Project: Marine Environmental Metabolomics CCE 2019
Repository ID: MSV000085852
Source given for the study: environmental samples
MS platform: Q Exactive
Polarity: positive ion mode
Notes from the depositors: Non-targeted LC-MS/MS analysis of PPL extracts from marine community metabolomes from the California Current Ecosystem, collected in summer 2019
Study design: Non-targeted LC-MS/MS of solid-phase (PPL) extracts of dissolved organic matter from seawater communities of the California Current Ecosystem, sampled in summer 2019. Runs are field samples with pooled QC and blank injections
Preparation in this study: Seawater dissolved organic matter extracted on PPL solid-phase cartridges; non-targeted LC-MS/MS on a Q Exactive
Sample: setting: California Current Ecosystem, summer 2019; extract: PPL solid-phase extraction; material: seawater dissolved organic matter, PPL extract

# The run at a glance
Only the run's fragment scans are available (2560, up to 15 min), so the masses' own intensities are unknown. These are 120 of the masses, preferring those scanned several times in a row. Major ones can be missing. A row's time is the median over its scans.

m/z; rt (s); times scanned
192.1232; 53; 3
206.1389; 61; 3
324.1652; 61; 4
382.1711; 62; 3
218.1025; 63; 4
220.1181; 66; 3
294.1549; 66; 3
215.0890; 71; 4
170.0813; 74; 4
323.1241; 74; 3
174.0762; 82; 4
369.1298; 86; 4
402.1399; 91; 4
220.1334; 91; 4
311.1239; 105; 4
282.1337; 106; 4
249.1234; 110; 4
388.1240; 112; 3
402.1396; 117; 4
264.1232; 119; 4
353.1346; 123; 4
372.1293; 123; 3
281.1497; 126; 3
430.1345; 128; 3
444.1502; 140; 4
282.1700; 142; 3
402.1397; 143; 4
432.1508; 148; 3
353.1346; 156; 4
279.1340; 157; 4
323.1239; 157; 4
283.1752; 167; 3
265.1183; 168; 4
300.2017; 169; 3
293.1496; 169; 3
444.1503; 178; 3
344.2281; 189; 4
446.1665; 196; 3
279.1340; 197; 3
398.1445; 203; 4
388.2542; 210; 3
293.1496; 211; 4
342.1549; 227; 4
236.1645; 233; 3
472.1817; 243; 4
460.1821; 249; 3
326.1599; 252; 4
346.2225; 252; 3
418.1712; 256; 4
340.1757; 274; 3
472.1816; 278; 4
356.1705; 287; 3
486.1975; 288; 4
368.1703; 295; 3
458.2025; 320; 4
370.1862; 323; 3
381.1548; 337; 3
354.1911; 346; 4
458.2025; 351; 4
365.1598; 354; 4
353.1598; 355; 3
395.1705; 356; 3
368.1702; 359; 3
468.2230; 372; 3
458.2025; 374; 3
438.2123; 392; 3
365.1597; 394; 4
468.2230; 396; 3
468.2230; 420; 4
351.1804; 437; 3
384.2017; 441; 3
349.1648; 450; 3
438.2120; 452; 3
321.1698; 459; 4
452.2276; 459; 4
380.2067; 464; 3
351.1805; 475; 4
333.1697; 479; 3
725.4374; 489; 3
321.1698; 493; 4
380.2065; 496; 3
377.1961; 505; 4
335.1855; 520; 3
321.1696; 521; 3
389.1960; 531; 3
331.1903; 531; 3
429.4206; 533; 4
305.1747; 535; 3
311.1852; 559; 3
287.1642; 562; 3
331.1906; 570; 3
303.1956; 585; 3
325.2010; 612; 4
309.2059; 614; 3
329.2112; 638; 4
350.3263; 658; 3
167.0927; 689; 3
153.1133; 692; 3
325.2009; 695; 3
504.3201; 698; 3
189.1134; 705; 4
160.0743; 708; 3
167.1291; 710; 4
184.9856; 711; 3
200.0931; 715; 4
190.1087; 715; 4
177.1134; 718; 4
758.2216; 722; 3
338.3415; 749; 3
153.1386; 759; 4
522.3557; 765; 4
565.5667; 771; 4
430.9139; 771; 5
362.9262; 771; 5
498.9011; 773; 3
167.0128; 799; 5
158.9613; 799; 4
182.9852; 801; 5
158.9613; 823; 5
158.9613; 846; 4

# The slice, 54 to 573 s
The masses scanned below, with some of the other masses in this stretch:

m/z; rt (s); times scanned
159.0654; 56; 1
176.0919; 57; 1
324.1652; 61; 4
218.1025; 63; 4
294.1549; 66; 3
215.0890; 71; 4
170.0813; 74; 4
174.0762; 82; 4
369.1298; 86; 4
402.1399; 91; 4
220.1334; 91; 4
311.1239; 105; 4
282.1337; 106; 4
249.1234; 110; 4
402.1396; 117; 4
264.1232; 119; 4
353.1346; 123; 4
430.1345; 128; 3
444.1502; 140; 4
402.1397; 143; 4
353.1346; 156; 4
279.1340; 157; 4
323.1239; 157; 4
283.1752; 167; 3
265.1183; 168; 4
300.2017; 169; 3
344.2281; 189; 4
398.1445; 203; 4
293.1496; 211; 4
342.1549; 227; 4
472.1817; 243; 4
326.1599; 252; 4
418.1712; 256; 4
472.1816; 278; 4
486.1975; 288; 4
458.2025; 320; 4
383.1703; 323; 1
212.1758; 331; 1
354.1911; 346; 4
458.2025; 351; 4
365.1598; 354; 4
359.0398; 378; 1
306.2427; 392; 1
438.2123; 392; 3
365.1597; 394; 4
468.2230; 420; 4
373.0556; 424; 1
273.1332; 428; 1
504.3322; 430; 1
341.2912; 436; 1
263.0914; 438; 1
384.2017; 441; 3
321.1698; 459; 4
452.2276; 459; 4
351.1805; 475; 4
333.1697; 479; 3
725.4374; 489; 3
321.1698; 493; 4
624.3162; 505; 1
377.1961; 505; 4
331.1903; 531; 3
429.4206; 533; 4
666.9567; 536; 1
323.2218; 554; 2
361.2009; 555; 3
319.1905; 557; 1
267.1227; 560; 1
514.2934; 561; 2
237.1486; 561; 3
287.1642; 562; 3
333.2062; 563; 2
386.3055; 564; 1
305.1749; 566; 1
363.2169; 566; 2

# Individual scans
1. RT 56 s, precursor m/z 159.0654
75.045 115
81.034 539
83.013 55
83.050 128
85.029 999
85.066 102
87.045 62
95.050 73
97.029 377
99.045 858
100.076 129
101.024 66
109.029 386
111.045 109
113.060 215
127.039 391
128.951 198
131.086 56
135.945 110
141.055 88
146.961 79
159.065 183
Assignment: The ion is C7H11O4+. Possibly formed in the source. (p = 1.00).
Peak formulas, by exact mass: 75.045 C3H7O2+ loss of C4H4O2; 81.034 C5H5O+ loss of C2H6O3; 83.013 C4H3O2+ loss of C3H8O2; 83.050 C5H7O+ loss of C2H4O3; 85.029 C4H5O2+ loss of C3H6O2; 85.066 C5H9O+ loss of C2H2O3; 87.045 C4H7O2+ loss of C3H4O2; 95.050 C6H7O+ loss of CH2O2 + H2O; 97.029 C5H5O2+ loss of C2H6O2; 99.045 C5H7O2+ loss of C2H4O2; 101.024 C4H5O3+ loss of C3H6O; 109.029 C6H5O2+; 111.045 C6H7O2+ loss of CH4O2; 113.060 C6H9O2+ loss of CH2O2; 127.039 C6H7O3+ loss of CH4O; 141.055 C7H9O3+ loss of H2O; 159.065 C7H11O4+ precursor

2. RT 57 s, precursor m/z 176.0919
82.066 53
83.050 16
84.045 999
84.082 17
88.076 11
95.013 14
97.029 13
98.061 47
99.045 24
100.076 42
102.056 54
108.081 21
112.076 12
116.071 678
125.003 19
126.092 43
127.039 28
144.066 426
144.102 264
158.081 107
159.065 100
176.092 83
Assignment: Tentatively dimethyl 2-aminopentanedioate, COC(=O)CCC(N)C(=O)OC (C7H13NO4, [M+H]+). (p = 0.69). Class: Carboxylic acids and derivatives.
Candidates for C7H13NO4 [M+H]+, with the chance of each: dimethyl 2-aminopentanedioate, COC(=O)CCC(N)C(=O)OC: 69%; something else: 31%
Peak formulas, by exact mass: 82.066 C5H8N+ loss of C2H6O4; 84.045 C4H6NO+ loss of C3H8O3; 98.061 C5H8NO+ loss of C2H6O3; 100.076 C5H10NO+ loss of C2H4O3; 102.056 C4H8NO2+ loss of C3H6O2; 116.071 C5H10NO2+ loss of C2H4O2; 144.066 C6H10NO3+ loss of CH4O; 158.081 C7H12NO3+ loss of H2O; 159.065 C7H11O4+ loss of NH3; 176.092 C7H14NO4+ precursor

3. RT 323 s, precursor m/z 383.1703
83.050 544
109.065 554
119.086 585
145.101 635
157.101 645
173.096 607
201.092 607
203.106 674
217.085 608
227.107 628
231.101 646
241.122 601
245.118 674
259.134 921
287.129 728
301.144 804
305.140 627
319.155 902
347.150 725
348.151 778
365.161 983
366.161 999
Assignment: Ion C19H27O8+, likely [M+H]+ of C19H26O8; structure open. (p = 0.95).
Peak formulas, by exact mass: 83.050 C5H7O+; 109.065 C7H9O+; 119.086 C9H11+; 157.101 C12H13+; 173.096 C12H13O+; 201.092 C13H13O2+; 241.122 C16H17O2+; 245.118 C15H17O3+; 259.134 C16H19O3+; 287.129 C17H19O4+; 301.144 C18H21O4+; 305.140 C17H21O5+ loss of C2H6O3; 319.155 C18H23O5+ loss of CH2O2 + H2O; 347.150 C19H23O6+ loss of 2 H2O; 365.161 C19H25O7+ loss of H2O

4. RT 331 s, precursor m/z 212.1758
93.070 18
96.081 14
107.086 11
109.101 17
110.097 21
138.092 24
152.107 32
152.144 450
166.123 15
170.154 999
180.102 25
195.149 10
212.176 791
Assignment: Ion C11H22N3O+, likely [M+H]+ of C11H21N3O; structure open. (p = 0.82).
Peak formulas, by exact mass: 152.144 C10H18N+ loss of CH4N2O; 170.154 C10H20NO+ loss of CH2N2; 212.176 C11H22N3O+ precursor

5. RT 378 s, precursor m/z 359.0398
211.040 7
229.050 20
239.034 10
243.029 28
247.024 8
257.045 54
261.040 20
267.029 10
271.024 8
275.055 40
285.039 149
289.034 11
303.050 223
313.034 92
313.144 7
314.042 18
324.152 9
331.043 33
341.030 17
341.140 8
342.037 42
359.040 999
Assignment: Ion C17H11O9+, likely [M+H]+ of C17H10O9; structure open.

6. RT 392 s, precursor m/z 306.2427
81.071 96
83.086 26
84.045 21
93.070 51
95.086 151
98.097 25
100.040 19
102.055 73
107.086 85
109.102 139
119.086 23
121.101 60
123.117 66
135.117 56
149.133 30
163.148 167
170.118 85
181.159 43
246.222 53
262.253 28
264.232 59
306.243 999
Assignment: The ion is C19H32NO2+. (p = 0.99).
Peak formulas, by exact mass: 81.071 C6H9+; 83.086 C6H11+; 84.045 C4H6NO+; 93.070 C7H9+; 95.086 C7H11+; 98.097 C6H12N+; 100.040 C4H6NO2+; 102.055 C4H8NO2+; 107.086 C8H11+; 109.102 C8H13+; 119.086 C9H11+; 121.101 C9H13+; 123.117 C9H15+; 135.117 C10H15+; 149.133 C11H17+; 163.148 C12H19+; 170.118 C9H16NO2+; 181.159 C12H21O+; 246.222 C17H28N+ loss of C2H4O2; 262.253 C18H32N+ loss of CO2; 306.243 C19H32NO2+ precursor

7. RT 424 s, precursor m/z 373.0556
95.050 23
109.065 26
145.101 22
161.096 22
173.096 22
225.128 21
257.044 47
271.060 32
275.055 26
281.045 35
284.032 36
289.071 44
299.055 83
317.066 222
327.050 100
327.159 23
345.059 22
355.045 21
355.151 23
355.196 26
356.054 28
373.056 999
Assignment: Ion C18H13O9+, likely [M+H]+ of C18H12O9; structure open.

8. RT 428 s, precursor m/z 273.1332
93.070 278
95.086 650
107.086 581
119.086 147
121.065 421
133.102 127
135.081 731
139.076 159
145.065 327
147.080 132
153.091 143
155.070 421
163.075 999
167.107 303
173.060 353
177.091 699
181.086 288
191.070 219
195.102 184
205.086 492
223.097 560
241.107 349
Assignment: Ion C13H21O6+, likely [M+H]+ of C13H20O6; structure open. (p = 0.98).
Peak formulas, by exact mass: 93.070 C7H9+; 95.086 C7H11+; 107.086 C8H11+; 119.086 C9H11+; 121.065 C8H9O+; 133.102 C10H13+; 135.081 C9H11O+; 139.076 C8H11O2+; 145.065 C10H9O+; 147.080 C10H11O+; 153.091 C9H13O2+; 155.070 C8H11O3+; 163.075 C10H11O2+; 167.107 C10H15O2+; 173.060 C11H9O2+; 177.091 C11H13O2+; 181.086 C10H13O3+ loss of C3H8O3; 191.070 C11H11O3+; 195.102 C11H15O3+ loss of C2H6O3; 205.086 C12H13O3+; 223.097 C12H15O4+

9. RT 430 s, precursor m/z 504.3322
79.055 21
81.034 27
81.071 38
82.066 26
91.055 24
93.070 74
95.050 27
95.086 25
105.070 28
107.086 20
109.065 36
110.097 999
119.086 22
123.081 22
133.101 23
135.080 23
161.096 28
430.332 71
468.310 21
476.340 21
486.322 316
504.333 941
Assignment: The ion is C29H46NO6+. (p = 1.00).
Peak formulas, by exact mass: 93.070 C7H9+; 110.097 C7H12N+; 430.332 C27H44NO3+ loss of C2H2O3; 486.322 C29H44NO5+ loss of H2O; 504.333 C29H46NO6+ precursor

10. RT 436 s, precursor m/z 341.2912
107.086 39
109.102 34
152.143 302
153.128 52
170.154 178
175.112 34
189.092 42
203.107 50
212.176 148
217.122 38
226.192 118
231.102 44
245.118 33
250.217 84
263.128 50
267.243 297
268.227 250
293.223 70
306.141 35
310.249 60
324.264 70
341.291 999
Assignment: The ion is C18H37N4O2+. (p = 0.93).
Peak formulas, by exact mass: 107.086 C8H11+; 109.102 C8H13+; 152.143 C10H18N+; 153.128 C10H17O+; 170.154 C10H20NO+; 175.112 C12H15O+; 212.176 C11H22N3O+; 226.192 C12H24N3O+; 250.217 C16H28NO+ loss of C2H9N3O; 341.291 C18H37N4O2+ precursor

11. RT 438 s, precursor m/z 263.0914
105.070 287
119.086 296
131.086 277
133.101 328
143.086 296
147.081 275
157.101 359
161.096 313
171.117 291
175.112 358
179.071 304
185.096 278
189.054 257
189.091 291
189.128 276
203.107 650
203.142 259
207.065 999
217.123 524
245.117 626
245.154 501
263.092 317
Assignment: The ion is C14H15O5+. (p = 0.99).
Peak formulas, by exact mass: 105.070 C8H9+; 119.086 C9H11+; 131.086 C10H11+; 133.101 C10H13+; 143.086 C11H11+; 147.081 C10H11O+; 157.101 C12H13+; 161.096 C11H13O+; 175.112 C12H15O+ loss of C2O4; 179.071 C10H11O3+ loss of C4H4O2; 185.096 C13H13O+ loss of CH2O4; 189.091 C12H13O2+ loss of C2H2O3; 207.065 C11H11O4+ loss of C3H4O; 263.092 C14H15O5+ precursor

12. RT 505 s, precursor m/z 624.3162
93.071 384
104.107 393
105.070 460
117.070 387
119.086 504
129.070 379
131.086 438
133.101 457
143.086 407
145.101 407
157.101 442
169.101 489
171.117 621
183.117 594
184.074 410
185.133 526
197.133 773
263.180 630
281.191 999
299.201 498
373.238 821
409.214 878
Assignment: Fragments with one fitting formula: 143.086 C11H11+, 133.101 C10H13+, 131.086 C10H11+, 129.070 C10H9+, 119.086 C9H11+, 117.070 C9H9+, 105.070 C8H9+, 104.107 C5H14NO+, 93.071 C7H9+.

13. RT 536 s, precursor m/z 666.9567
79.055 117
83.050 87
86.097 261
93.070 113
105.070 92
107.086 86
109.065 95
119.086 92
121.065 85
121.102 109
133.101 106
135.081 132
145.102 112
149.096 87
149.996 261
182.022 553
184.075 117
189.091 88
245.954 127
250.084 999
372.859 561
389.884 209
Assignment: Fragments with one fitting formula: 135.081 C9H11O+, 133.101 C10H13+, 121.102 C9H13+, 121.065 C8H9O+, 119.086 C9H11+, 109.065 C7H9O+, 107.086 C8H11+, 105.070 C8H9+, 93.070 C7H9+, 86.097 C5H12N+, 83.050 C5H7O+, 79.055 C6H7+.

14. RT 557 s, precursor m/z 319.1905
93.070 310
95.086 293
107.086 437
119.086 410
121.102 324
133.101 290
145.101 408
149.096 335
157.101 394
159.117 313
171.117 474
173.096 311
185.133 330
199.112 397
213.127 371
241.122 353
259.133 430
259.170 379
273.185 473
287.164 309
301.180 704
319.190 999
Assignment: The ion is C19H27O4+. (p = 1.00).
Peak formulas, by exact mass: 93.070 C7H9+; 95.086 C7H11+; 107.086 C8H11+; 119.086 C9H11+; 121.102 C9H13+; 133.101 C10H13+; 149.096 C10H13O+; 157.101 C12H13+; 159.117 C12H15+; 171.117 C13H15+; 173.096 C12H13O+; 185.133 C14H17+; 199.112 C14H15O+; 213.127 C15H17O+; 241.122 C16H17O2+; 259.170 C17H23O2+ loss of C2H4O2; 273.185 C18H25O2+ loss of CH2O2; 287.164 C18H23O3+ loss of CH4O; 301.180 C19H25O3+ loss of H2O; 319.190 C19H27O4+ precursor

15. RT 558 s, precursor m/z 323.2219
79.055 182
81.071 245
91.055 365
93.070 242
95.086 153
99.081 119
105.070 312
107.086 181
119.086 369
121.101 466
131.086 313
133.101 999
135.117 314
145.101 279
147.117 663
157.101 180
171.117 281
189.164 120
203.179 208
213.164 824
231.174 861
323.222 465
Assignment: The ion is C19H31O4+. (p = 1.00).
Peak formulas, by exact mass: 79.055 C6H7+; 81.071 C6H9+; 91.055 C7H7+; 93.070 C7H9+; 95.086 C7H11+; 99.081 C6H11O+; 105.070 C8H9+; 107.086 C8H11+; 119.086 C9H11+; 121.101 C9H13+; 131.086 C10H11+; 133.101 C10H13+; 135.117 C10H15+; 147.117 C11H15+; 157.101 C12H13+; 171.117 C13H15+; 189.164 C14H21+; 203.179 C15H23+; 213.164 C16H21+; 231.174 C16H23O+ loss of C3H8O3; 323.222 C19H31O4+ precursor

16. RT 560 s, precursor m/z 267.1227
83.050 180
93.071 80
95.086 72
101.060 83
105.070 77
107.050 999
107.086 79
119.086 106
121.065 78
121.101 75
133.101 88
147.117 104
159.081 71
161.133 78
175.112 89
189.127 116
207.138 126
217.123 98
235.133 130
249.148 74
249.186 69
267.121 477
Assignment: The ion is C14H19O5+. (p = 0.99).
Peak formulas, by exact mass: 83.050 C5H7O+; 93.071 C7H9+; 95.086 C7H11+; 101.060 C5H9O2+; 105.070 C8H9+; 107.050 C7H7O+; 107.086 C8H11+; 119.086 C9H11+; 121.065 C8H9O+; 121.101 C9H13+; 133.101 C10H13+; 147.117 C11H15+; 159.081 C11H11O+; 161.133 C12H17+; 175.112 C12H15O+ loss of C2H4O4; 189.127 C13H17O+ loss of CH2O4; 267.121 C14H19O5+ precursor

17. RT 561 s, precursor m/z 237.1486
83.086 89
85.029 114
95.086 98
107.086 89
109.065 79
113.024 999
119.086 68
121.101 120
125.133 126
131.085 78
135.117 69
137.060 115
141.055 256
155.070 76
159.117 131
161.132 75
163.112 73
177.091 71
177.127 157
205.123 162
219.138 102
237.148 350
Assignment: The ion is C14H21O3+. (p = 1.00).
Peak formulas, by exact mass: 83.086 C6H11+; 85.029 C4H5O2+; 95.086 C7H11+; 107.086 C8H11+; 109.065 C7H9O+; 113.024 C5H5O3+; 119.086 C9H11+; 121.101 C9H13+; 125.133 C9H17+; 131.085 C10H11+; 135.117 C10H15+; 137.060 C8H9O2+; 141.055 C7H9O3+ loss of C7H12; 155.070 C8H11O3+ loss of C6H10; 159.117 C12H15+ loss of C2H6O3; 161.132 C12H17+ loss of C2H4O3; 163.112 C11H15O+ loss of C3H6O2; 177.091 C11H13O2+ loss of C3H8O; 177.127 C12H17O+ loss of C2H4O2; 205.123 C13H17O2+ loss of CH4O; 219.138 C14H19O2+ loss of H2O; 237.148 C14H21O3+ precursor

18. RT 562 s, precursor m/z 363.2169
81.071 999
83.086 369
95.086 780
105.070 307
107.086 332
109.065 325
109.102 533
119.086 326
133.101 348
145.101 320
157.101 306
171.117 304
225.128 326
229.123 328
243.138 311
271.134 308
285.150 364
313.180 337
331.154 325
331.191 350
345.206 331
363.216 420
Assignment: Ion C21H31O5+, likely [M+H]+ of C21H30O5; structure open. (p = 0.83).
Candidates for C21H30O5 [M+H]+, with the chance of each: COC1C2=C(C(=O)C(=O)C(C(C)C)=C2O)C2(C)CCCC(C)(C)C2C1O: 19%; COC1C=C(CCC2(C)C(C)CCC3(C)C(C(=O)O)=CCCC32)C(=O)O1: 13%; something else: 68%
Peak formulas, by exact mass: 81.071 C6H9+; 83.086 C6H11+; 95.086 C7H11+; 105.070 C8H9+; 107.086 C8H11+; 109.065 C7H9O+; 109.102 C8H13+; 119.086 C9H11+; 133.101 C10H13+; 157.101 C12H13+; 171.117 C13H15+; 229.123 C15H17O2+; 243.138 C16H19O2+; 285.150 C18H21O3+; 313.180 C20H25O3+; 331.191 C20H27O4+ loss of CH4O; 345.206 C21H29O4+ loss of H2O; 363.216 C21H31O5+ precursor

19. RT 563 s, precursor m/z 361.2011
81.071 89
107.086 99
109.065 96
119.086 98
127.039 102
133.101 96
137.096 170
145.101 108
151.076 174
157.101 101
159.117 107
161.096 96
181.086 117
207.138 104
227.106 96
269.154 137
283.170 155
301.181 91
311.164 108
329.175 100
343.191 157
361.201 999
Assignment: The ion is C21H29O5+. (p = 1.00).
Peak formulas, by exact mass: 81.071 C6H9+; 107.086 C8H11+; 109.065 C7H9O+; 119.086 C9H11+; 127.039 C6H7O3+; 133.101 C10H13+; 137.096 C9H13O+; 151.076 C9H11O2+; 157.101 C12H13+; 159.117 C12H15+; 161.096 C11H13O+; 181.086 C10H13O3+; 269.154 C18H21O2+ loss of C3H8O3; 283.170 C19H23O2+ loss of C2H6O3; 301.181 C19H25O3+ loss of C2H4O2; 311.164 C20H23O3+; 361.201 C21H29O5+ precursor

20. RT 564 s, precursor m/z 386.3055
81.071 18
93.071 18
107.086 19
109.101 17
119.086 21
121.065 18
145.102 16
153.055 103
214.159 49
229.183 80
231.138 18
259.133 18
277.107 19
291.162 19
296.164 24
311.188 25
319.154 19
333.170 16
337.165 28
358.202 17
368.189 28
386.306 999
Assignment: Fragments with one fitting formula: 153.055 C8H9O3+, 121.065 C8H9O+, 119.086 C9H11+, 109.101 C8H13+, 107.086 C8H11+, 93.071 C7H9+, 81.071 C6H9+.

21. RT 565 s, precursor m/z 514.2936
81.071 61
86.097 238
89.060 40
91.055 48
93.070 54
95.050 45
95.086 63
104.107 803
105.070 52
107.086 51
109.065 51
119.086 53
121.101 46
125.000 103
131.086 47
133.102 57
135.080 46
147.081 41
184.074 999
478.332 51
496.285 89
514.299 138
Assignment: [M+H]+ of LPC 18:5, C26H44NO7P (rule-based lipid annotation). The chain is known only by its carbons and double bonds.
Peak formulas, by exact mass: 81.071 C6H9+; 86.097 C5H12N+; 91.055 C7H7+; 93.070 C7H9+; 95.050 C6H7O+; 95.086 C7H11+; 104.107 C5H14NO+; 105.070 C8H9+; 107.086 C8H11+; 109.065 C7H9O+; 119.086 C9H11+; 121.101 C9H13+; 125.000 C2H6O4P+; 131.086 C10H11+; 133.102 C10H13+; 135.080 C9H11O+; 147.081 C10H11O+; 184.074 C5H15NO4P+; 496.285 C26H43NO6P+ loss of H2O; 514.299 C26H45NO7P+ precursor

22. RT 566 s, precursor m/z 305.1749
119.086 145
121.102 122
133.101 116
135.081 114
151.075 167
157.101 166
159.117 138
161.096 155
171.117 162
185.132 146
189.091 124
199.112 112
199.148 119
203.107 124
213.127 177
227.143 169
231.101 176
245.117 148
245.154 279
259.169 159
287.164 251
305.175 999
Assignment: The ion is C18H25O4+. (p = 1.00).
Peak formulas, by exact mass: 119.086 C9H11+; 121.102 C9H13+; 133.101 C10H13+; 135.081 C9H11O+; 151.075 C9H11O2+; 157.101 C12H13+; 159.117 C12H15+; 161.096 C11H13O+; 171.117 C13H15+; 185.132 C14H17+; 189.091 C12H13O2+; 199.112 C14H15O+; 199.148 C15H19+; 203.107 C13H15O2+; 213.127 C15H17O+ loss of C3H8O3; 227.143 C16H19O+ loss of C2H6O3; 245.154 C16H21O2+ loss of C2H4O2; 259.169 C17H23O2+ loss of CH2O2; 305.175 C18H25O4+ precursor

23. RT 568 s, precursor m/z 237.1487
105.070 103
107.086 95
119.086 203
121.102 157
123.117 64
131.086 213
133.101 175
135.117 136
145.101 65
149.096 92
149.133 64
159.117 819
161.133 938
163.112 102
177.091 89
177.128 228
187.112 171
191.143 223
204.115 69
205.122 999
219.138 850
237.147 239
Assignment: Ion C14H21O3+, likely [M+H]+ of C14H20O3; structure open. (p = 0.90).
Peak formulas, by exact mass: 105.070 C8H9+; 107.086 C8H11+; 119.086 C9H11+; 121.102 C9H13+; 123.117 C9H15+; 131.086 C10H11+; 133.101 C10H13+; 135.117 C10H15+; 149.096 C10H13O+ loss of C4H8O2; 149.133 C11H17+ loss of C3H4O3; 159.117 C12H15+ loss of C2H6O3; 161.133 C12H17+ loss of C2H4O3; 163.112 C11H15O+ loss of C3H6O2; 177.091 C11H13O2+ loss of C3H8O; 177.128 C12H17O+ loss of C2H4O2; 187.112 C13H15O+; 191.143 C13H19O+ loss of CH2O2; 205.122 C13H17O2+ loss of CH4O; 219.138 C14H19O2+ loss of H2O; 237.147 C14H21O3+ precursor

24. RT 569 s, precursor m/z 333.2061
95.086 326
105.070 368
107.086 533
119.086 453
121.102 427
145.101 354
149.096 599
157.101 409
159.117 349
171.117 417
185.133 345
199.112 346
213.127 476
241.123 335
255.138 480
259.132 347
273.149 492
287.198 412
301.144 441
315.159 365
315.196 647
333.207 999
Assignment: The ion is C20H29O4+. (p = 0.99).
Peak formulas, by exact mass: 95.086 C7H11+; 105.070 C8H9+; 107.086 C8H11+; 119.086 C9H11+; 121.102 C9H13+; 149.096 C10H13O+; 157.101 C12H13+; 159.117 C12H15+; 171.117 C13H15+; 185.133 C14H17+; 199.112 C14H15O+; 213.127 C15H17O+; 255.138 C17H19O2+; 273.149 C17H21O3+ loss of C3H8O; 315.196 C20H27O3+ loss of H2O; 333.207 C20H29O4+ precursor

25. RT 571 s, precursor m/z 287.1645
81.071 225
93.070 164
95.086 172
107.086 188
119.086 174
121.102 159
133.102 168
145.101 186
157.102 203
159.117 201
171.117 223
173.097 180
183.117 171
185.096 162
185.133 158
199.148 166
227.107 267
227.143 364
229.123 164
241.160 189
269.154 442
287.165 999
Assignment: The ion is C18H23O3+. (p = 1.00).
Peak formulas, by exact mass: 81.071 C6H9+; 93.070 C7H9+; 95.086 C7H11+; 107.086 C8H11+; 119.086 C9H11+; 121.102 C9H13+; 133.102 C10H13+; 157.102 C12H13+; 159.117 C12H15+; 171.117 C13H15+; 173.097 C12H13O+; 183.117 C14H15+; 185.096 C13H13O+; 185.133 C14H17+; 199.148 C15H19+ loss of C3H4O3; 227.107 C15H15O2+ loss of C3H8O; 229.123 C15H17O2+ loss of C3H6O; 241.160 C17H21O+ loss of CH2O2; 269.154 C18H21O2+ loss of H2O; 287.165 C18H23O3+ precursor

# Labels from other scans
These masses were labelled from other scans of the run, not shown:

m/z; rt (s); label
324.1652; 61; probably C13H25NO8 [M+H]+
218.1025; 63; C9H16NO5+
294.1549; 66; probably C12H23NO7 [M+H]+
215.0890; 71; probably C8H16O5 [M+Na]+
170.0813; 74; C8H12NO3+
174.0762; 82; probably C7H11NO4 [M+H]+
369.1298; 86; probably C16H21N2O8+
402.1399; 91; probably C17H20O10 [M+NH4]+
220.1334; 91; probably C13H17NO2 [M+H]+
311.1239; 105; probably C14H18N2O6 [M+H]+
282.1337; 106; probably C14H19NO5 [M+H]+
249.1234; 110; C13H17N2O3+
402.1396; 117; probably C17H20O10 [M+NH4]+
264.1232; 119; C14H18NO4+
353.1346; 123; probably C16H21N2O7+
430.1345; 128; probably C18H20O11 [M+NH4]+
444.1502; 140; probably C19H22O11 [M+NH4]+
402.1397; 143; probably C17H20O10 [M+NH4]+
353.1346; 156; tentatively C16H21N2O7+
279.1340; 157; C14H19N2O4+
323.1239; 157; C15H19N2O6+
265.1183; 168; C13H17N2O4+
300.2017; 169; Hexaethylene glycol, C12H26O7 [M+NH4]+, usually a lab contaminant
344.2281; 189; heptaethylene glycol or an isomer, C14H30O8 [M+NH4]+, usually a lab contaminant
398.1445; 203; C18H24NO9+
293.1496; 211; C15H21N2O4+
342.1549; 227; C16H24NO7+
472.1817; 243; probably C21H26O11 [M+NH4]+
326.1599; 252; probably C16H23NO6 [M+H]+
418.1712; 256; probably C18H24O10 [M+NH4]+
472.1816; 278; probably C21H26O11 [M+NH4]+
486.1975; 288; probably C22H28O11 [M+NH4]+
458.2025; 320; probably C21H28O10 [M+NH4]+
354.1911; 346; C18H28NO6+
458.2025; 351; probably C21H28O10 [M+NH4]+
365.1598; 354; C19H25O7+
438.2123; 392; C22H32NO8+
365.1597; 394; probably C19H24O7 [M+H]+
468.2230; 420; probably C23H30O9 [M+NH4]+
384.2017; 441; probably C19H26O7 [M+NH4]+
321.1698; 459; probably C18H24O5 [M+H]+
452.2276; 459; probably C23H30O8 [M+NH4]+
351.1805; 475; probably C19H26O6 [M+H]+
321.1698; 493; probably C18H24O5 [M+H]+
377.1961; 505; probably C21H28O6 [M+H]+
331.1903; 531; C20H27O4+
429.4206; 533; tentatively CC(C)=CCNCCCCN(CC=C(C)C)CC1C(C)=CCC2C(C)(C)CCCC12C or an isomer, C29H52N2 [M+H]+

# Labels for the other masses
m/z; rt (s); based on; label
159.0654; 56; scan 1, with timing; probably [M+H-NH3]+ of the molecule that gives 176.0919 (tentatively dimethyl 2-aminopentanedioate)
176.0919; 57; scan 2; tentatively dimethyl 2-aminopentanedioate, C7H13NO4 [M+H]+
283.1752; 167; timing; probably [M+H]+ of the molecule that gives 300.2017 (Hexaethylene glycol), usually a lab contaminant
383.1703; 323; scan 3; probably C19H26O8 [M+H]+
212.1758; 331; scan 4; probably C11H21N3O [M+H]+
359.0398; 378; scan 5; probably C17H10O9 [M+H]+
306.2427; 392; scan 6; C19H32NO2+
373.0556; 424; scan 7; probably C18H12O9 [M+H]+
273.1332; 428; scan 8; probably C13H20O6 [M+H]+
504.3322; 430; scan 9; C29H46NO6+
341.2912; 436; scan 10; C18H37N4O2+
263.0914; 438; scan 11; C14H15O5+
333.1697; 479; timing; probably [M+H-H2O]+ of the molecule that gives 351.1805 (C19H26O6)
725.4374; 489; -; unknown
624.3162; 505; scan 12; unknown
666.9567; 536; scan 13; unknown
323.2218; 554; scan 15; C19H31O4+
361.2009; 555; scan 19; C21H29O5+
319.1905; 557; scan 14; C19H27O4+
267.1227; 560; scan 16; C14H19O5+
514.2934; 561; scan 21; LPC 18:5, C26H44NO7P [M+H]+
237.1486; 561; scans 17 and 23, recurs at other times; probably C14H20O3 [M+H]+ (perhaps background, or a peak's tail)
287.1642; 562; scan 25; C18H23O3+
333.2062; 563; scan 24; C20H29O4+
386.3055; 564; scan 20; unknown
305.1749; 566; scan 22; C18H25O4+
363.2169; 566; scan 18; probably C21H30O5 [M+H]+

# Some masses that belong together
- At 57 s, 2 masses probably come from one molecule, tentatively dimethyl 2-aminopentanedioate (C7H13NO4): 176.0919 [M+H]+ and 159.0654 [M+H-NH3]+.
- At 169 s, 2 masses probably come from one molecule, Hexaethylene glycol (C12H26O7), usually a lab contaminant: 300.2017 [M+NH4]+ and 283.1752 [M+H]+.
- At 475 s, 2 masses probably come from one molecule, C19H26O6: 351.1805 [M+H]+ and 333.1697 [M+H-H2O]+.